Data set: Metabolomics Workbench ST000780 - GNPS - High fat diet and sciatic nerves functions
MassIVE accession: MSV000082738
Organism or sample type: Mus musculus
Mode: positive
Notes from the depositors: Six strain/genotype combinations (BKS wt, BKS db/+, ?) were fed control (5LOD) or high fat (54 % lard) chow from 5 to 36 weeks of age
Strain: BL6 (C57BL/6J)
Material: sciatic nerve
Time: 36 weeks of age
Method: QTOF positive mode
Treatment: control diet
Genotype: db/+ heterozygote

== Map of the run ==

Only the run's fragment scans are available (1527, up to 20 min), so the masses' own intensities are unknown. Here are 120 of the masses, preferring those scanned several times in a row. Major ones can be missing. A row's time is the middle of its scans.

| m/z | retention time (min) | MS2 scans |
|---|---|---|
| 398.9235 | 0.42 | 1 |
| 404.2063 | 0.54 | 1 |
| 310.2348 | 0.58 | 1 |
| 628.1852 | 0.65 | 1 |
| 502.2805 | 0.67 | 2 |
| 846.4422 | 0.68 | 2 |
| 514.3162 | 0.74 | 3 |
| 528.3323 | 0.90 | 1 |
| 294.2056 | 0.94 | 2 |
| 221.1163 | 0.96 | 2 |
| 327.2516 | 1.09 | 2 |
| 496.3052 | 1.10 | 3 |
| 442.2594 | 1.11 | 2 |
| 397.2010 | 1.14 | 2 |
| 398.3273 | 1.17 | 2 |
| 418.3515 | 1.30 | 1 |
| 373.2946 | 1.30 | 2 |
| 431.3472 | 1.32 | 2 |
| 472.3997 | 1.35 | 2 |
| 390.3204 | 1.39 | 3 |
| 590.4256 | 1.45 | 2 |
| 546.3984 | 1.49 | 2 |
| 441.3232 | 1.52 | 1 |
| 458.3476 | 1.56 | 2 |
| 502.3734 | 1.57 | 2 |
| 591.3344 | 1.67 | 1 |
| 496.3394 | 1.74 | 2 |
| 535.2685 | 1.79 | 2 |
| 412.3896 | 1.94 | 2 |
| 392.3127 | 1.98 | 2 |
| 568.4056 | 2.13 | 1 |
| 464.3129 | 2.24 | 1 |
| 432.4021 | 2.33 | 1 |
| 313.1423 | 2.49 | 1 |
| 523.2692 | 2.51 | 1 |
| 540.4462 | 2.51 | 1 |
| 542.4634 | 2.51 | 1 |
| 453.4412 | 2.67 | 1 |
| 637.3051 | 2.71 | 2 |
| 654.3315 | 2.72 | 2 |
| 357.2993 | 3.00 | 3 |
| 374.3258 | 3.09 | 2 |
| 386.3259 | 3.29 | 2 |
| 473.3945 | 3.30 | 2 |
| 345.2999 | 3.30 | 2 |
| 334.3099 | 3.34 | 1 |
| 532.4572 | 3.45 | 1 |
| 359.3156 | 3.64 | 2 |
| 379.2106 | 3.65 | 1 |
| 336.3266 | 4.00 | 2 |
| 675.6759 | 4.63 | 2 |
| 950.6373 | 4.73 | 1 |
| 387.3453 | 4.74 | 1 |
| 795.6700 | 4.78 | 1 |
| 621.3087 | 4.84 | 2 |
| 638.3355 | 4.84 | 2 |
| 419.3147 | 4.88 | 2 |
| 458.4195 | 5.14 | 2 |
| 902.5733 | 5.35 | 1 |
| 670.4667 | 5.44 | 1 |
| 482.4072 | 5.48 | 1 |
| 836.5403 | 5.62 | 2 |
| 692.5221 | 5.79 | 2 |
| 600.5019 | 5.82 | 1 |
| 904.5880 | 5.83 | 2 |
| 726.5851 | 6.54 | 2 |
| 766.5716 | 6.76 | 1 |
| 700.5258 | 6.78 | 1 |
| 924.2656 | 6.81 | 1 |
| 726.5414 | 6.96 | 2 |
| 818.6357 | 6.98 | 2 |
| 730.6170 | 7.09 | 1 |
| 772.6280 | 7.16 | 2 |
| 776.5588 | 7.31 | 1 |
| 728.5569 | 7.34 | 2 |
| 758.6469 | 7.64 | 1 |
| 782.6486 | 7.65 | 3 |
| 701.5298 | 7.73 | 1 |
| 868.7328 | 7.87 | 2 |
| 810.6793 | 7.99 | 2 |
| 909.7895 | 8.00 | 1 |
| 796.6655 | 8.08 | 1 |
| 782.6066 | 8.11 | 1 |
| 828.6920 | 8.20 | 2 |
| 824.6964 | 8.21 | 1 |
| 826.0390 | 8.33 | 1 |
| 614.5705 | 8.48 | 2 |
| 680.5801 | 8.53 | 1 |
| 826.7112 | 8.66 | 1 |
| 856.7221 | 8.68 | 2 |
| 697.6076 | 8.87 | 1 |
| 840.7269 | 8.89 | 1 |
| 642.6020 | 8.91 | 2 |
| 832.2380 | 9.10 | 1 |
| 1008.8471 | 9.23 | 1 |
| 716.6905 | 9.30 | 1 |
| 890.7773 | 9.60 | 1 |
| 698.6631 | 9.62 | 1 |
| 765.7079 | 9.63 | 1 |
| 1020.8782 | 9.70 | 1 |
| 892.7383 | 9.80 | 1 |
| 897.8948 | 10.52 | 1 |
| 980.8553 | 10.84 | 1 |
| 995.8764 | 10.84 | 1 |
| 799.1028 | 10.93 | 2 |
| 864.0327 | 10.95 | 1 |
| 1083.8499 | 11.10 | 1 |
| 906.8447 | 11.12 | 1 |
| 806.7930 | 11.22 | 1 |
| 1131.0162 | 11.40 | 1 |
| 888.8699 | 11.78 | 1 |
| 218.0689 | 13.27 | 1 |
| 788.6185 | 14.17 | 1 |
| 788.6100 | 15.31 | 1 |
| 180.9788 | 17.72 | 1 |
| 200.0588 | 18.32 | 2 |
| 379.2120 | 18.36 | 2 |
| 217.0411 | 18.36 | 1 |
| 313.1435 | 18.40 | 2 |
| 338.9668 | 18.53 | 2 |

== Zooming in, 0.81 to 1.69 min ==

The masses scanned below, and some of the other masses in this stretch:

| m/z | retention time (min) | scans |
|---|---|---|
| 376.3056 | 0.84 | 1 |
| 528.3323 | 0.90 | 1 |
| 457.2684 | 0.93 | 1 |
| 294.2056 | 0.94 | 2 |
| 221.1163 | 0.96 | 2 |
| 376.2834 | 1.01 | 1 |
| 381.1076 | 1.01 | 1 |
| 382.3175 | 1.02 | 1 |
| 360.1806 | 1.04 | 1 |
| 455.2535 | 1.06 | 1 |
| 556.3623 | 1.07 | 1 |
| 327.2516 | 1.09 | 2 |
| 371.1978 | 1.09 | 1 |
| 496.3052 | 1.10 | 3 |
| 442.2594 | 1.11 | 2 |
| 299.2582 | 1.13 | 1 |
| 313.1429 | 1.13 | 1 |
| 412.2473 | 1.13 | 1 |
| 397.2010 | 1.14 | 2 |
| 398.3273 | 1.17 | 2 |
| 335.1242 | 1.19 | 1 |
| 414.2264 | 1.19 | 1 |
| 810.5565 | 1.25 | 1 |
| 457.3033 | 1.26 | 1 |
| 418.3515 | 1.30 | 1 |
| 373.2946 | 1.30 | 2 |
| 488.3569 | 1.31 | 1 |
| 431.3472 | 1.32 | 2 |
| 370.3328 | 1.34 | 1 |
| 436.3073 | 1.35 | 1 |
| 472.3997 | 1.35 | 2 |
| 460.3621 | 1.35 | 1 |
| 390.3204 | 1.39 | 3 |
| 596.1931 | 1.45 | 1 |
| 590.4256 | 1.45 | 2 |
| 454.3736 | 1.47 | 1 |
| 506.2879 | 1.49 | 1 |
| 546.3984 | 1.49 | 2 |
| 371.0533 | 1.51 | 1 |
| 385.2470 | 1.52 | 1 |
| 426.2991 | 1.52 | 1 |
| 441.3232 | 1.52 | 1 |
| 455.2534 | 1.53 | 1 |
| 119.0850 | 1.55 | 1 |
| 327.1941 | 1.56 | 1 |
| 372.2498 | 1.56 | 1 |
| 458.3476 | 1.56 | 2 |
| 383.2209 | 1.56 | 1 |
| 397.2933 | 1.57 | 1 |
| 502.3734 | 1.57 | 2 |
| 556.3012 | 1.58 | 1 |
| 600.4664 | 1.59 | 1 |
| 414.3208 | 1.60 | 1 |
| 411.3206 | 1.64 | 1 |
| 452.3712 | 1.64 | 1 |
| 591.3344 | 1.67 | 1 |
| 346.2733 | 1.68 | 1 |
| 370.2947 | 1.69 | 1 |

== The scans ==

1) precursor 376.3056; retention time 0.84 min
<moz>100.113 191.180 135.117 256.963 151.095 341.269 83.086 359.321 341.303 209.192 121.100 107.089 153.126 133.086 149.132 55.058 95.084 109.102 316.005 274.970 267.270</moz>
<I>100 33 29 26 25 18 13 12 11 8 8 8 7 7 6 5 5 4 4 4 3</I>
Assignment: Tentative composition C20H42NO5+. This ion alone may not settle the call. (p = 0.57).
Peak assignments:
  83.086 C6H11+
  100.113 C6H14N+
  109.102 C8H13+
  135.117 C10H15+
  149.132 C11H17+
  191.180 C14H23+
  341.269 C20H37O4+ loss of H2O + NH3

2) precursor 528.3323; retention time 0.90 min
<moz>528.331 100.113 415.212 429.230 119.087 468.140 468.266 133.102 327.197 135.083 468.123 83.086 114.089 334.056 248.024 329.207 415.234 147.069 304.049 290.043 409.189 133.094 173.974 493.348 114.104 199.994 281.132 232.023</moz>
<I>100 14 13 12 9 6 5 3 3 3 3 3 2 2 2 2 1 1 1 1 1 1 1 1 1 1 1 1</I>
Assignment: Fragments with one fitting formula: 133.102 C10H13+, 119.087 C9H11+, 100.113 C6H14N+, 83.086 C6H11+. Formula: undetermined. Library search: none.

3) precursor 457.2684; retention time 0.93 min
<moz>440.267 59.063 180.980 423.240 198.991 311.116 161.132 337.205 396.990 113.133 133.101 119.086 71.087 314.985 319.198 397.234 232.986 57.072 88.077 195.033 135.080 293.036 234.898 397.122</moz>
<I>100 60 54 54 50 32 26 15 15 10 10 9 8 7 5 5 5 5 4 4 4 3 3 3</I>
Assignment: Fragments with one fitting formula: 119.086 C9H11+, 113.133 C8H17+, 71.087 C5H11+. Formula: undetermined. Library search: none.

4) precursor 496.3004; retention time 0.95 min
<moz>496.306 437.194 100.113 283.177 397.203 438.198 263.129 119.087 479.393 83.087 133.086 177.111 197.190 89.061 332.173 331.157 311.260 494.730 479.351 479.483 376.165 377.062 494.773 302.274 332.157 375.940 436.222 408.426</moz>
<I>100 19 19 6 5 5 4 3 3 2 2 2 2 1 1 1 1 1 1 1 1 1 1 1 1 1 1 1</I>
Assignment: Fragments with one fitting formula: 119.087 C9H11+, 100.113 C6H14N+, 89.061 C4H9O2+. Formula: undetermined. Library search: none.

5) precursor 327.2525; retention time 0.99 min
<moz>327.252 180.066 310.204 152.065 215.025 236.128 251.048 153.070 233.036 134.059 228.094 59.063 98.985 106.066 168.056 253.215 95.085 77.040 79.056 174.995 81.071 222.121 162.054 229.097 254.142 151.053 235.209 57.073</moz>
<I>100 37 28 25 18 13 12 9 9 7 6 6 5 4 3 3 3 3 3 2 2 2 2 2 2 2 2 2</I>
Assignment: Tentative composition C19H35O4+. The call may need more than this one scan.

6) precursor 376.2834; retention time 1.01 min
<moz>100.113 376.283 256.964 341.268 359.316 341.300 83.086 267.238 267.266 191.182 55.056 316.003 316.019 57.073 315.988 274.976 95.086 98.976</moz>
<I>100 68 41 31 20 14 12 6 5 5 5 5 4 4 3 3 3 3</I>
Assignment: Fragments with one fitting formula: 100.113 C6H14N+, 83.086 C6H11+. Formula: undetermined. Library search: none.

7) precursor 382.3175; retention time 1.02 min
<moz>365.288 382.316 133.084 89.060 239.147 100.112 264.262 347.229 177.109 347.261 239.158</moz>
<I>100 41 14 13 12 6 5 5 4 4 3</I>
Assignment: Fragments with one fitting formula: 100.112 C6H14N+, 89.060 C4H9O2+. Formula: undetermined. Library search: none.

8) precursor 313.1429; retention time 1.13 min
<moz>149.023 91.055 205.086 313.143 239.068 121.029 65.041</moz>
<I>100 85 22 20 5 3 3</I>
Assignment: [M+H]+ of C19H20O4; probably Benzyl butyl phthalate, CCCCOC(=O)c1ccccc1C(=O)OCc1ccccc1 or a near isomer. (p = 0.81). Class: Benzene and substituted derivatives.
Structure candidates for C19H20O4 [M+H]+, most likely first:
  Benzyl butyl phthalate, CCCCOC(=O)c1ccccc1C(=O)OCc1ccccc1 0.45
  not listed 0.55
Peak assignments:
  91.055 C7H7+
  149.023 C8H5O3+
  205.086 C12H13O3+
  313.143 C19H21O4+ precursor

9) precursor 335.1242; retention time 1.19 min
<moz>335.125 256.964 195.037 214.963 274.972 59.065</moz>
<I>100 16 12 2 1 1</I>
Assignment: Comes out with scan 8, and together they fit one molecule, C19H20O4, as [M+H]+ there and [M+Na]+ here. So this ion is probably C19H20NaO4+.

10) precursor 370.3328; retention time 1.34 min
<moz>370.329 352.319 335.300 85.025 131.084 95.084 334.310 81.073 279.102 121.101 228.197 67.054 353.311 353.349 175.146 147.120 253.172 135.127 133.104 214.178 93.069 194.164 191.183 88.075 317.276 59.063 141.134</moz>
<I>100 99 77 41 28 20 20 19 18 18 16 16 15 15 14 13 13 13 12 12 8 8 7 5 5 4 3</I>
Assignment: Tentative composition C22H44NO3+.

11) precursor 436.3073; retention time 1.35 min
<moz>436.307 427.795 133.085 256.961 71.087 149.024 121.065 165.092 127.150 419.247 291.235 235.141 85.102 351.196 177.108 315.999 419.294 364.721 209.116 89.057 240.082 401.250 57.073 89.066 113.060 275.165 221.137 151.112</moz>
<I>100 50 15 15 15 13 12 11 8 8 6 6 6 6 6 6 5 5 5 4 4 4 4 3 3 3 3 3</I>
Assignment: Fragments with one fitting formula: 127.150 C9H19+, 85.102 C6H13+, 71.087 C5H11+. Formula: undetermined. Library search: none.

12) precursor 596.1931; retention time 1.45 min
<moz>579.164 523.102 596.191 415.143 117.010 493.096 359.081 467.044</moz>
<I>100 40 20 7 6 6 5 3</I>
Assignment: Formula candidates: C28H37BrF2N3O4+ 0.14. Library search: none.

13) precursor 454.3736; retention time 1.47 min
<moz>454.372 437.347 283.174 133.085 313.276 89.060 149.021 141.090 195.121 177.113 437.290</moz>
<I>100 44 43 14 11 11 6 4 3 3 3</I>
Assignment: [M+NH4]+ of C23H48O7; a weak lead is CCCCCCCCCCCOCCOCCOCCOCCOCCOCCO or something close to it. (p = 0.50). Class: Organooxygen compounds.
Structure candidates for C23H48O7 [M+NH4]+, most likely first:
  CCCCCCCCCCCOCCOCCOCCOCCOCCOCCO 0.39
  CCCCCCCCCC(C)OCCOCCOCCOCCOCCOCCO (in silico) 0.03
  not listed 0.58
Peak assignments:
  89.060 C4H9O2+
  133.085 C6H13O3+
  177.113 C8H17O4+
  283.174 C12H27O7+
  437.347 C23H49O7+ loss of NH3
  454.372 C23H52NO7+ precursor

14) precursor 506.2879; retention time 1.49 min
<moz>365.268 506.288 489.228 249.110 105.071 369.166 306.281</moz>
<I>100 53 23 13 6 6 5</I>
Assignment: Tentative composition C24H45NO8P+. (p = 0.69). Class: Glycerophospholipids.
Peak assignments:
  105.071 C8H9+
  306.281 C20H36NO+
  365.268 C22H37O4+
  369.166 C15H30O8P+
  506.288 C24H45NO8P+ precursor

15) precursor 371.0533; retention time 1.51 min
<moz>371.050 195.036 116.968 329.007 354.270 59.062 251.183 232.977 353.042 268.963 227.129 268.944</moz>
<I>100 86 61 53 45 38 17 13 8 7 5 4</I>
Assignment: Reads as metal adduct ion. This scan alone may not settle the call. (p = 0.75)

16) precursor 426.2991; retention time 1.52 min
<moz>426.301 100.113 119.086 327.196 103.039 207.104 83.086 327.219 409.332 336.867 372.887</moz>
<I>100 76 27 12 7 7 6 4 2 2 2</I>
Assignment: Tentative composition C27H40NO3+. (p = 0.85).
Peak assignments:
  83.086 C6H11+
  100.113 C6H14N+
  103.039 C4H7O3+
  119.086 C9H11+
  327.196 C21H27O3+ loss of C6H13N
  426.301 C27H40NO3+ precursor

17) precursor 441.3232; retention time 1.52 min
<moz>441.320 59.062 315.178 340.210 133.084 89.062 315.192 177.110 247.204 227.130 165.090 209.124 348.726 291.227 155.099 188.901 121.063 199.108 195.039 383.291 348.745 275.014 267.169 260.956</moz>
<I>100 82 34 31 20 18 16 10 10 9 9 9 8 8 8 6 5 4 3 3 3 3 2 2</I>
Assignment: Composition C25H45O6+; not identified further. This scan alone may not settle the call.

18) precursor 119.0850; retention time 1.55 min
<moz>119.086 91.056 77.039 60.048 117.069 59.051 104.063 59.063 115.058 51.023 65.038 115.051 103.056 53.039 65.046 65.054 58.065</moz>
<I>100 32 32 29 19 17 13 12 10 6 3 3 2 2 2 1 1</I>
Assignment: Tentative composition C9H11+. May be an in-source fragment.

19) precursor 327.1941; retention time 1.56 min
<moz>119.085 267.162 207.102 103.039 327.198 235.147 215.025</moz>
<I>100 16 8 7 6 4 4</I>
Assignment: Tentative composition C21H27O3+. (p = 0.68).
Peak assignments:
  103.039 C4H7O3+
  119.085 C9H11+
  207.102 C12H15O3+
  235.147 C18H19+ loss of C3H8O3
  327.198 C21H27O3+ precursor

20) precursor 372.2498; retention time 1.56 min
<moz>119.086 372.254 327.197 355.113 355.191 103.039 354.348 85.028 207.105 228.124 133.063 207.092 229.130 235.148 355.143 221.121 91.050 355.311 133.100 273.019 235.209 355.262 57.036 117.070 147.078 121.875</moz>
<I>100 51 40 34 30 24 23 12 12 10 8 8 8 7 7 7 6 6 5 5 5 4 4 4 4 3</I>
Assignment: Fragments with one fitting formula: 119.086 C9H11+, 103.039 C4H7O3+, 85.028 C4H5O2+. Formula: undetermined. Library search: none.

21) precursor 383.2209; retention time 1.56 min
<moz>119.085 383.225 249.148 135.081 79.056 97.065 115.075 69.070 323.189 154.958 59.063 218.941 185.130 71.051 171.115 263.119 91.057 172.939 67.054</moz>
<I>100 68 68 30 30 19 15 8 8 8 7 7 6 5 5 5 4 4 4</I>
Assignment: Tentative composition C24H31O4+. (p = 0.54).
Peak assignments:
  69.070 C5H9+
  71.051 C4H7O+
  97.065 C6H9O+
  115.075 C6H11O2+
  119.085 C9H11+
  135.081 C9H11O+
  249.148 C15H21O3+
  383.225 C24H31O4+ precursor

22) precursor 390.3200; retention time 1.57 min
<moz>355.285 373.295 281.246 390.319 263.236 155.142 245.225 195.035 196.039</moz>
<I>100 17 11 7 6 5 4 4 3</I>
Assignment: C21H44NO5+; most likely C21H40O5 as [M+NH4]+. No structure assigned. (p = 0.98).
Peak assignments:
  155.142 C10H19O+
  263.236 C18H31O+
  281.246 C18H33O2+
  355.285 C21H39O4+ loss of H2O + NH3
  373.295 C21H41O5+ loss of NH3
  390.319 C21H44NO5+ precursor

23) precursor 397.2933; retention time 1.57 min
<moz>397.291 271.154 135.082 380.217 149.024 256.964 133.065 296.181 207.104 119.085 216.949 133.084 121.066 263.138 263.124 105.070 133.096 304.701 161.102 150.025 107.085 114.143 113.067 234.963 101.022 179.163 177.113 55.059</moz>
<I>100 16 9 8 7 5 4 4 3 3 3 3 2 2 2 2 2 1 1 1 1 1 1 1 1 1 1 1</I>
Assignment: Fragments with one fitting formula: 135.082 C9H11O+, 133.096 C5H13N2O2+, 121.066 C8H9O+, 105.070 C8H9+. Formula: undetermined. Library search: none.

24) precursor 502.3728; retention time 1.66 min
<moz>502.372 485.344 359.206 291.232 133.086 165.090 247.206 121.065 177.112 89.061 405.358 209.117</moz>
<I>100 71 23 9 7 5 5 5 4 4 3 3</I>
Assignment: C27H52NO7+; most likely C27H48O7 as [M+NH4]+. No structure assigned.

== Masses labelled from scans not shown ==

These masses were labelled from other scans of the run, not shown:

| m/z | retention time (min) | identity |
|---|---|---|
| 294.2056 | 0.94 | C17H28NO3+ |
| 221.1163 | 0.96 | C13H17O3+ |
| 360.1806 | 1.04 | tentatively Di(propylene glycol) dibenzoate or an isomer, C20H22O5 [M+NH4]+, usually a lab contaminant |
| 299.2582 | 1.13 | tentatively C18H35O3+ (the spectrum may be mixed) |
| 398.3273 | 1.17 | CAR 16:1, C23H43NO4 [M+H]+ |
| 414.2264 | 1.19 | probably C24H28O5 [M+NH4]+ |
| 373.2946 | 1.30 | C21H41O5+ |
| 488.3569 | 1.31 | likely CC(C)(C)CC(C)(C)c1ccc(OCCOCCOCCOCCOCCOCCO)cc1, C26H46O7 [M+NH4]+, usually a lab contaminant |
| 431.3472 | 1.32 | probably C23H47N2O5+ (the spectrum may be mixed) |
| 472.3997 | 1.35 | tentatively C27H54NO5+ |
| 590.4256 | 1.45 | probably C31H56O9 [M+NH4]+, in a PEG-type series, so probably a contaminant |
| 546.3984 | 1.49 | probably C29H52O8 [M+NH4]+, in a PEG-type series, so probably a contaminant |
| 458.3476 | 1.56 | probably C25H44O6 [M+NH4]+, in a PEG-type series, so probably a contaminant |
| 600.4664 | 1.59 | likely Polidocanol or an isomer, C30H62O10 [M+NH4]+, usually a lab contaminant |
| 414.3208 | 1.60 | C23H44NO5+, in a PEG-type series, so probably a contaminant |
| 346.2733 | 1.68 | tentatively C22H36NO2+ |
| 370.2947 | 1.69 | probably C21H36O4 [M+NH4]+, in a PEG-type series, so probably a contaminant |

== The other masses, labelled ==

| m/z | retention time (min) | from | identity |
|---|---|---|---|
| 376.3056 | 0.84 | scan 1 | tentatively C20H42NO5+ |
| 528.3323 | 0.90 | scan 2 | unknown |
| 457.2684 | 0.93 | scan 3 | unknown |
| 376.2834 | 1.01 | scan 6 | unknown |
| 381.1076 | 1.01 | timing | probably [M+K]+ of the molecule that gives 360.1806 (tentatively Di(propylene glycol) dibenzoate or an isomer), usually a lab contaminant |
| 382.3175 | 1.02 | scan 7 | unknown |
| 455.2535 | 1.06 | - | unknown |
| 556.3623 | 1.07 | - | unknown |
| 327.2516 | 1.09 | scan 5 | tentatively C19H35O4+ |
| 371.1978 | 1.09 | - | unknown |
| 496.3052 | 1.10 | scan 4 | unknown |
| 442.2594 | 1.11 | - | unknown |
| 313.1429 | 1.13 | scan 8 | likely Benzyl butyl phthalate or an isomer, C19H20O4 [M+H]+, usually a lab contaminant |
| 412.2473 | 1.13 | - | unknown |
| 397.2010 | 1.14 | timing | probably [M+H]+ of the molecule that gives 414.2264 (C24H28O5) |
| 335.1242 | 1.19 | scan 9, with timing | probably [M+Na]+ of the molecule that gives 313.1429 (likely Benzyl butyl phthalate or an isomer), usually a lab contaminant |
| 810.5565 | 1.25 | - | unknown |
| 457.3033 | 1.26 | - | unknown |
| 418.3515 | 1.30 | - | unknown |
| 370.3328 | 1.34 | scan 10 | tentatively C22H44NO3+ |
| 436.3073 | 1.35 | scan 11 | unknown |
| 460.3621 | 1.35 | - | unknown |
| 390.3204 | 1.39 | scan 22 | probably C21H40O5 [M+NH4]+ |
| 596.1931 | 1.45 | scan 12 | unknown |
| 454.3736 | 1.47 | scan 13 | tentatively CCCCCCCCCCCOCCOCCOCCOCCOCCOCCO or an isomer, C23H48O7 [M+NH4]+, usually a lab contaminant |
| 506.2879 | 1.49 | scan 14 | tentatively C24H45NO8P+ |
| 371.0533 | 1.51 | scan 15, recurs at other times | probably a metal adduct ion (perhaps background, or a peak's tail) |
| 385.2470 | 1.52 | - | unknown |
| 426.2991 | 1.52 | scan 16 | tentatively C27H40NO3+ |
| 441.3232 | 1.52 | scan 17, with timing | probably [M+H]+ of the molecule that gives 458.3476 (C25H44O6), in a PEG-type series, so probably a contaminant |
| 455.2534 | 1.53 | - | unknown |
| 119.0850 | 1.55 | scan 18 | tentatively C9H11+ |
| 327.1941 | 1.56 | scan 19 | tentatively C21H27O3+ |
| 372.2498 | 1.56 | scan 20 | unknown |
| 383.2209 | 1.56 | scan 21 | tentatively C24H31O4+ |
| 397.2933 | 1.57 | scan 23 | unknown |
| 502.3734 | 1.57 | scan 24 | probably C27H48O7 [M+NH4]+, in a PEG-type series, so probably a contaminant |
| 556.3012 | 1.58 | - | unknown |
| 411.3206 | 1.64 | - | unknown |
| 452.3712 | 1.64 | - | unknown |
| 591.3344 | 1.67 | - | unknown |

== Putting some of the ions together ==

- At 1.04 min, 2 masses probably come from one molecule, tentatively Di(propylene glycol) dibenzoate or an isomer (C20H22O5), usually a lab contaminant: 360.1806 [M+NH4]+ and 381.1076 [M+K]+.
- At 1.13 min, 2 masses probably come from one molecule, likely Benzyl butyl phthalate or an isomer (C19H20O4), usually a lab contaminant: 313.1429 [M+H]+ and 335.1242 [M+Na]+.
- At 1.19 min, 2 masses probably come from one molecule, C24H28O5: 414.2264 [M+NH4]+ and 397.2010 [M+H]+.
- At 1.56 min, 2 masses probably come from one molecule, C25H44O6, in a PEG-type series, so probably a contaminant: 458.3476 [M+NH4]+ and 441.3232 [M+H]+.